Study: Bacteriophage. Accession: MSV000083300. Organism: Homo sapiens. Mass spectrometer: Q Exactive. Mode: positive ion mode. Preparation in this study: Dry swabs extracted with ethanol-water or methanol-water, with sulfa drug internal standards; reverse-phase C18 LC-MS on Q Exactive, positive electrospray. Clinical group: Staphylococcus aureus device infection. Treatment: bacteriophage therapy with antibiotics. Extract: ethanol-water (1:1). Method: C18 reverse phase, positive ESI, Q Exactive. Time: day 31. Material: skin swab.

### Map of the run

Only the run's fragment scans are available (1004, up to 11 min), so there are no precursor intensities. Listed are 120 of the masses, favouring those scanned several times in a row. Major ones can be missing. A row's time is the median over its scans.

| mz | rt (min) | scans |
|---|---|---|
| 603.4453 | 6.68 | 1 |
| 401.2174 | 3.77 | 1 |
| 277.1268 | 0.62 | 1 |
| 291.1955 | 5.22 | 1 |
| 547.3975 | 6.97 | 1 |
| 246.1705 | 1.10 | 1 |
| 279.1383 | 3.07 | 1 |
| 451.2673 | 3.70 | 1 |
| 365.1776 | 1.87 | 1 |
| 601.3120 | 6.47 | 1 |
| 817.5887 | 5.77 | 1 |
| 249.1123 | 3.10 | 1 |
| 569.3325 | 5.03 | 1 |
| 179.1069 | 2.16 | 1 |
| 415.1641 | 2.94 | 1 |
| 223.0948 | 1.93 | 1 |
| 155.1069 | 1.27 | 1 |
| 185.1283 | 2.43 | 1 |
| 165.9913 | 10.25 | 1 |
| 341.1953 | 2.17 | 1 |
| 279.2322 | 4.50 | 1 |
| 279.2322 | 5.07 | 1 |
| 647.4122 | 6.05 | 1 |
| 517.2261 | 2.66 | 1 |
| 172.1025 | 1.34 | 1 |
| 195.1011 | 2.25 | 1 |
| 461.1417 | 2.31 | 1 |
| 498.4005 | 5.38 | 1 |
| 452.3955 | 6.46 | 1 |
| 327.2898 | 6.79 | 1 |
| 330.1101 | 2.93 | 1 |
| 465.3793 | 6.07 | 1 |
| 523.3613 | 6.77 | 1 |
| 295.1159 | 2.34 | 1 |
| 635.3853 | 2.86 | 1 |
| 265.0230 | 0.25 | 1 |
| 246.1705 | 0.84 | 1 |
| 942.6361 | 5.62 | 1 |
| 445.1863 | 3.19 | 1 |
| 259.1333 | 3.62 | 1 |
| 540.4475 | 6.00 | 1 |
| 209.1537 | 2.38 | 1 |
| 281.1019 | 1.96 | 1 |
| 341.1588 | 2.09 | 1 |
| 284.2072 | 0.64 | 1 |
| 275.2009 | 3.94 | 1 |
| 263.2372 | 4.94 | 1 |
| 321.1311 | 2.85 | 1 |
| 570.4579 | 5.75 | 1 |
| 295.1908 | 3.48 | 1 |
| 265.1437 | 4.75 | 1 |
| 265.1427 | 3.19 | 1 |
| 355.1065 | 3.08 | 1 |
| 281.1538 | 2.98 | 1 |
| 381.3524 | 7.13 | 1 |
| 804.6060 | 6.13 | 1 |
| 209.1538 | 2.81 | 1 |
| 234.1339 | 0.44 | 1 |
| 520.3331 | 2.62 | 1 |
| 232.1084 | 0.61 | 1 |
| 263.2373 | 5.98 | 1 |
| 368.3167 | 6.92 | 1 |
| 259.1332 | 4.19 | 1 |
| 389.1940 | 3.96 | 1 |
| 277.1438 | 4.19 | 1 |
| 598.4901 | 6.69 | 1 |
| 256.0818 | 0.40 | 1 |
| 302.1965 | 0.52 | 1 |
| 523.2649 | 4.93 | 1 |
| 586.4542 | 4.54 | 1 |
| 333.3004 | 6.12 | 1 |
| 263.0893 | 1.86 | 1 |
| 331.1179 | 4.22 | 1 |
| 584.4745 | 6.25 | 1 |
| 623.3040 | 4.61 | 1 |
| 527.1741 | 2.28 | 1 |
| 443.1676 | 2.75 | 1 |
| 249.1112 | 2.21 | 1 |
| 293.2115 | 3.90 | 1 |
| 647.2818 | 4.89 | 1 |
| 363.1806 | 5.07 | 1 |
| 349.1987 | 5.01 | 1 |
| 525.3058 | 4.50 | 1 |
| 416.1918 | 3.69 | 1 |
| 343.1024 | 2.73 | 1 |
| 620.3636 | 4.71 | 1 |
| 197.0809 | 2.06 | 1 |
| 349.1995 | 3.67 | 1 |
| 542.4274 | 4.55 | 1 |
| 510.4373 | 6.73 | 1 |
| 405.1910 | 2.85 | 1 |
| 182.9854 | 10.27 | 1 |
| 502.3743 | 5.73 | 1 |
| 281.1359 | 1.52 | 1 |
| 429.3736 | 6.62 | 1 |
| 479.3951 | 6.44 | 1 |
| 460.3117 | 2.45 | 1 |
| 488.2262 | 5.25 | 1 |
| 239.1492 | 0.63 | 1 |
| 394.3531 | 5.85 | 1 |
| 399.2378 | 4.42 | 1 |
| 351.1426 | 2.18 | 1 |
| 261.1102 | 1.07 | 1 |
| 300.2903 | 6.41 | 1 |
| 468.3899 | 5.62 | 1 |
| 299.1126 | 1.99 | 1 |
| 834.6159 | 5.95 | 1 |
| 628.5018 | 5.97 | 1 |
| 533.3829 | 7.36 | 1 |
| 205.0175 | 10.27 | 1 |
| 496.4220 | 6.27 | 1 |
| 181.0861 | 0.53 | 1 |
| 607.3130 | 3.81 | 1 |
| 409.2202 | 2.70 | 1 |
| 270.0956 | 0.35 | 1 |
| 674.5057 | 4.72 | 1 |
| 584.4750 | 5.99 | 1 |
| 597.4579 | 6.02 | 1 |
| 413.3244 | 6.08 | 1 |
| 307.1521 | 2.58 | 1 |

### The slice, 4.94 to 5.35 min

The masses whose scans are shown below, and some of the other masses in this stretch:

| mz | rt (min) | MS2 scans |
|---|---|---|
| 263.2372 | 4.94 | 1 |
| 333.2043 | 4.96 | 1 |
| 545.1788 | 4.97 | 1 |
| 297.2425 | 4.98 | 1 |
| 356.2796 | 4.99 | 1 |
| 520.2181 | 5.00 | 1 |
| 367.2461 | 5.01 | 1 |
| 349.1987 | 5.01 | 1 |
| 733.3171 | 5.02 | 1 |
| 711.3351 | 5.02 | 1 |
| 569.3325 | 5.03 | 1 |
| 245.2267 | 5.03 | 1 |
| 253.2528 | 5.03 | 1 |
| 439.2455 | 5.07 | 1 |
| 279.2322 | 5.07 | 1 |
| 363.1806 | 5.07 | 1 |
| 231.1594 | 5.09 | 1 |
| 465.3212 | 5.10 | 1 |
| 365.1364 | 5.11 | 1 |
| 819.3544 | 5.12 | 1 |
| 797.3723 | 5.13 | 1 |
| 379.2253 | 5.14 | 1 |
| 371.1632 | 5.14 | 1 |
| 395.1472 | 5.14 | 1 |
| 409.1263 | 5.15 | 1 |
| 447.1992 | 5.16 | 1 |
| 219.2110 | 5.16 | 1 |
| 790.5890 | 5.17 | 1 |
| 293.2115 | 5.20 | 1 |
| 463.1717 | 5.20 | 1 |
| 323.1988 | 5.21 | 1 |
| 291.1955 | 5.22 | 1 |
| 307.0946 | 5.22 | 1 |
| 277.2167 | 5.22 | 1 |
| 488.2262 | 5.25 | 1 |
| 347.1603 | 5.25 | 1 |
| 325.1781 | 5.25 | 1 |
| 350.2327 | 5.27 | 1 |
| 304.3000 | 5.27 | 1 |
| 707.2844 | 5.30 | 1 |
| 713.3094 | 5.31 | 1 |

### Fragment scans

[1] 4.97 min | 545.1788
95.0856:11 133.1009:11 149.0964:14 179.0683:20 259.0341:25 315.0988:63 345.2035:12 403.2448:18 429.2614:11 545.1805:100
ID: Small ions: 149.0964 C10H13O+, 95.0856 C7H11+.

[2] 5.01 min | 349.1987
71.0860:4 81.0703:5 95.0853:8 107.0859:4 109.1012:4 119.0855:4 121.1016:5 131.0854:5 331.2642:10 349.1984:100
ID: Best ion formula, uncertain: C18H30NaO5+. Another ion of the same compound would help confirm this. (p = 0.81).
Peak assignments:
- 349.1984 = C18H30NaO5+ precursor
- 131.0854 = C10H11+
- 121.1016 = C9H13+
- 119.0855 = C9H11+
- 109.1012 = C8H13+
- 107.0859 = C8H11+
- 95.0853 = C7H11+
- 81.0703 = C6H9+
- 71.0860 = C5H11+

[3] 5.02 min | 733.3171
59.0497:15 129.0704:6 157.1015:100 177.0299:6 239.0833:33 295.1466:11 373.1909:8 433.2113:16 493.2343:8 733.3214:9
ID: Small ions: 157.1015 C12H13+, 129.0704 C10H9+, 59.0497 C3H7O+.

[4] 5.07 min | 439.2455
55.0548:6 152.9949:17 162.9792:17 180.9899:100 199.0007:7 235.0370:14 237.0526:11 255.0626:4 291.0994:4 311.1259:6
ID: Ion C20H40O8P+, likely [M+H]+ of C20H39O8P; structure open. (p = 0.79).
Ranked candidates for C20H39O8P [M+H]+:
- CCCCOC(=O)C(CC(=O)OCCCCO)P(=O)(OCCCC)OCCCC (in silico), p=12%
- CCCCOC(=O)C(CC(=O)OCC(O)CC)P(=O)(OCCCC)OCCCC (in silico), p=3%
- not listed, p=85%
Peak assignments:
- 311.1259 = C12H24O7P+
- 255.0626 = C8H16O7P+
- 237.0526 = C8H14O6P+
- 235.0370 = C8H12O6P+
- 199.0007 = C4H8O7P+
- 180.9899 = C4H6O6P+
- 162.9792 = C4H4O5P+
- 152.9949 = C3H6O5P+
- 55.0548 = C4H7+

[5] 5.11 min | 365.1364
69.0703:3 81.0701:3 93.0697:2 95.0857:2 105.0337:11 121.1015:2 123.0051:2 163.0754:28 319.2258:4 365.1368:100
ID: [M+Na]+ of C20H22O5; best candidate, uncertain: Di(propylene glycol) dibenzoate, CC(COCC(C)OC(=O)c1ccccc1)OC(=O)c1ccccc1. (p = 0.53).
Ranked candidates for C20H22O5 [M+Na]+:
- Di(propylene glycol) dibenzoate, CC(COCC(C)OC(=O)c1ccccc1)OC(=O)c1ccccc1, p=53%
- 3-(3-benzoyloxypropoxy)propyl benzoate, O=C(OCCCOCCCOC(=O)c1ccccc1)c1ccccc1, p=7%
- not listed, p=40%
Peak assignments:
- 365.1368 = C20H22NaO5+ precursor
- 163.0754 = C10H11O2+
- 123.0051 = C4H4NaO3+
- 121.1015 = C9H13+
- 105.0337 = C7H5O+
- 95.0857 = C7H11+
- 93.0697 = C7H9+
- 81.0701 = C6H9+
- 69.0703 = C5H9+

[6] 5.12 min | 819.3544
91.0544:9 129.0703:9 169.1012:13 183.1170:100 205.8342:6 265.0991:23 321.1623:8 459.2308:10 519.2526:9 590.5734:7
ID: Small ions: 169.1012 C13H13+, 129.0703 C10H9+, 91.0544 C7H7+.

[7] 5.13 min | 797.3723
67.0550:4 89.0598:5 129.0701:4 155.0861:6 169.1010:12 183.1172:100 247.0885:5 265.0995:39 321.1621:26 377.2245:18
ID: Small ions: 169.1010 C13H13+, 155.0861 C12H11+.

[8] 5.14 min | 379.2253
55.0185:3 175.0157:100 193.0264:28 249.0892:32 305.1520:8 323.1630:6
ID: Formula candidates: C18H36O6P+, score 0.31.

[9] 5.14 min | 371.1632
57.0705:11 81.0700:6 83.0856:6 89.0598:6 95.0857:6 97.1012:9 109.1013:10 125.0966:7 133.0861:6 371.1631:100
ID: Small ions: 133.0861 C6H13O3+, 125.0966 C8H13O+, 109.1013 C8H13+, 97.1012 C7H13+, 95.0857 C7H11+, 89.0598 C4H9O2+, 83.0856 C6H11+, 81.0700 C6H9+, 57.0705 C4H9+. Often a marker: 133.0861 (polyethylene glycol unit), 89.0598 (polyethylene glycol unit); isomers are possible. Formula candidates: C18H28O6P+, score 0.08.

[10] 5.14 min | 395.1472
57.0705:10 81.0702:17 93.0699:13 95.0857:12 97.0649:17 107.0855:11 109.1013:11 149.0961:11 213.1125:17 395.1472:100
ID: Best ion formula, uncertain: C21H24NaO6+. (p = 0.86).
Peak assignments:
- 395.1472 = C21H24NaO6+ precursor
- 213.1125 = C11H17O4+
- 149.0961 = C10H13O+
- 109.1013 = C8H13+
- 107.0855 = C8H11+
- 97.0649 = C6H9O+
- 95.0857 = C7H11+
- 93.0699 = C7H9+
- 81.0702 = C6H9+
- 57.0705 = C4H9+

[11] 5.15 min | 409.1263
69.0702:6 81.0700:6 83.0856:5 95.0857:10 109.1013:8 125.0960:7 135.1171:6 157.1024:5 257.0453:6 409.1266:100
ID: Best ion formula, uncertain: C21H22NaO7+. (p = 0.81).
Peak assignments:
- 409.1266 = C21H22NaO7+ precursor
- 257.0453 = C14H9O5+
- 157.1024 = C12H13+
- 135.1171 = C10H15+
- 125.0960 = C8H13O+
- 109.1013 = C8H13+
- 95.0857 = C7H11+
- 83.0856 = C6H11+
- 81.0700 = C6H9+
- 69.0702 = C5H9+

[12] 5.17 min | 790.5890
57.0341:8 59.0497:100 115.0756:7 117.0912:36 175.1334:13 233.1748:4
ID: Likely CC(O)COC(C)COC(C)COC(C)COC(C)COC(C)COC(C)COC(C)COC(C)COC(C)COC(C)COC(C)COC(C)CO (C39H80O14, [M+NH4]+). (p = 0.77).
Ranked candidates for C39H80O14 [M+NH4]+:
- CC(O)COC(C)COC(C)COC(C)COC(C)COC(C)COC(C)COC(C)COC(C)COC(C)COC(C)COC(C)COC(C)CO, p=77%
- not listed, p=23%
Peak assignments:
- 233.1748 = C12H25O4+
- 175.1334 = C9H19O3+
- 117.0912 = C6H13O2+
- 115.0756 = C6H11O2+
- 59.0497 = C3H7O+
- 57.0341 = C3H5O+

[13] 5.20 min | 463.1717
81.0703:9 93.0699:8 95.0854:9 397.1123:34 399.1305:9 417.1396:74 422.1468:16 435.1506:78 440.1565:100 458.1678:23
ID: Small ions: 95.0854 C7H11+, 93.0699 C7H9+, 81.0703 C6H9+.

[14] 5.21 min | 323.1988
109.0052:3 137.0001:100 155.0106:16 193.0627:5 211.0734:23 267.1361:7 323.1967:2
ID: Likely butyl 3-dibutoxyphosphorylpropanoate, CCCCOC(=O)CCP(=O)(OCCCC)OCCCC (C15H31O5P, [M+H]+). (p = 0.73).
Ranked candidates for C15H31O5P [M+H]+:
- butyl 3-dibutoxyphosphorylpropanoate, CCCCOC(=O)CCP(=O)(OCCCC)OCCCC, p=73%
- not listed, p=27%
Peak assignments:
- 323.1967 = C15H32O5P+ precursor
- 267.1361 = C11H24O5P+ (C4H8 lost)
- 211.0734 = C7H16O5P+
- 193.0627 = C7H14O4P+
- 155.0106 = C3H8O5P+
- 137.0001 = C3H6O4P+

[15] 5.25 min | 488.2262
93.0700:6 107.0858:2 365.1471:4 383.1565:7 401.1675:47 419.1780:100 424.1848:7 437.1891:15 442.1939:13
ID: Small ions: 93.0700 C7H9+. Formula candidates: C19H39NO11P+, score 0.22.

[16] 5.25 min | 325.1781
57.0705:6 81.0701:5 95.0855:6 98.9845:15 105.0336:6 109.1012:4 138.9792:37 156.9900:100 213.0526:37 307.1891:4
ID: Ion C14H30O6P+, likely [M+H]+ of C14H29O6P; structure open. (p = 0.88).
Peak assignments:
- 213.0526 = C6H14O6P+
- 156.9900 = C2H6O6P+
- 138.9792 = C2H4O5P+
- 109.1012 = C8H13+
- 105.0336 = C7H5O+
- 98.9845 = H4O4P+
- 95.0855 = C7H11+
- 81.0701 = C6H9+
- 57.0705 = C4H9+

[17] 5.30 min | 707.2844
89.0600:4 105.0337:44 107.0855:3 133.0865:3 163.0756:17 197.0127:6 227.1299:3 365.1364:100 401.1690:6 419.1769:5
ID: [2M+Na]+ of C20H22O5; best candidate, uncertain: Di(propylene glycol) dibenzoate, CC(COCC(C)OC(=O)c1ccccc1)OC(=O)c1ccccc1. Another ion of the same compound would help confirm this. (p = 0.53).
Peak assignments:
- 365.1364 = C20H22NaO5+
- 163.0756 = C10H11O2+
- 105.0337 = C7H5O+

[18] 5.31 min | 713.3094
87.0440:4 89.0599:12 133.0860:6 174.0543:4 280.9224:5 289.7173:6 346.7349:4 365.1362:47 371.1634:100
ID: Small ions: 133.0860 C6H13O3+, 89.0599 C4H9O2+.

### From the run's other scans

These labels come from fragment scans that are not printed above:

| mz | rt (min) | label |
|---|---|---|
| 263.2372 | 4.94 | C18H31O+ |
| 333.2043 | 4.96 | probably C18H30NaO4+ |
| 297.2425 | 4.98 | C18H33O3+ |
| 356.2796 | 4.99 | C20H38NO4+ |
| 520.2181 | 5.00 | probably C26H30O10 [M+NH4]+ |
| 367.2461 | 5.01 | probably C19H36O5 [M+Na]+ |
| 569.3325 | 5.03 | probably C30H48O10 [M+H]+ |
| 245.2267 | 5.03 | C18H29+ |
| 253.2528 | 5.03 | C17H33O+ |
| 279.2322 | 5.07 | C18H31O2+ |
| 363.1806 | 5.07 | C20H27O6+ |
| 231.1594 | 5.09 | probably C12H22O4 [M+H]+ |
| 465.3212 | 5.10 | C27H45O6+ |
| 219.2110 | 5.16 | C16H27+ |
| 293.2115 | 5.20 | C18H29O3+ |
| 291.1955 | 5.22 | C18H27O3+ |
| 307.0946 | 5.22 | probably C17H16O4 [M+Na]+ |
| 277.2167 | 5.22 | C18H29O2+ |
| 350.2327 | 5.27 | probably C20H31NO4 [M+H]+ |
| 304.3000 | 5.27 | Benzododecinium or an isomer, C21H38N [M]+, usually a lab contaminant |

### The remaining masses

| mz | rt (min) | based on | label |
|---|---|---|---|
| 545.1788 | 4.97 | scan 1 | unknown |
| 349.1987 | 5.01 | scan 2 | tentatively C18H30NaO5+ |
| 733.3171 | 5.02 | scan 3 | unknown |
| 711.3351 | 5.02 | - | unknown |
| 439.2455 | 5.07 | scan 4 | probably C20H39O8P [M+H]+ |
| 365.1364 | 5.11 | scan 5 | tentatively Di(propylene glycol) dibenzoate, C20H22O5 [M+Na]+, usually a lab contaminant |
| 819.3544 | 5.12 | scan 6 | unknown |
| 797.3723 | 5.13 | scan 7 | unknown |
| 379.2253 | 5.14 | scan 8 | unknown |
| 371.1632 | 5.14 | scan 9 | unknown |
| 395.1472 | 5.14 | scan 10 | tentatively C21H24NaO6+ |
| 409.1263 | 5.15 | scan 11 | tentatively C21H22NaO7+ |
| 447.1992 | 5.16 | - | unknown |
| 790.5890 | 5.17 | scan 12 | likely CC(O)COC(C)COC(C)COC(C)COC(C)COC(C)COC(C)COC(C)COC(C)COC(C)COC(C)COC(C)COC(C)CO, C39H80O14 [M+NH4]+, usually a lab contaminant |
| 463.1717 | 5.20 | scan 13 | unknown |
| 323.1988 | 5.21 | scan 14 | likely butyl 3-dibutoxyphosphorylpropanoate, C15H31O5P [M+H]+, usually a lab contaminant |
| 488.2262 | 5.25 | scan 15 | unknown |
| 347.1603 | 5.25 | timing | probably [M+Na]+ of the molecule that gives 325.1781 (C14H29O6P) |
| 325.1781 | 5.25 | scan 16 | probably C14H29O6P [M+H]+ |
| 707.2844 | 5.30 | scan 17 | tentatively Di(propylene glycol) dibenzoate, C20H22O5 [2M+Na]+, usually a lab contaminant |
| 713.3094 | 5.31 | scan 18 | unknown |

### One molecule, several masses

- At 5.25 min, 2 masses probably come from one molecule, C14H29O6P: 325.1781 [M+H]+ and 347.1603 [M+Na]+.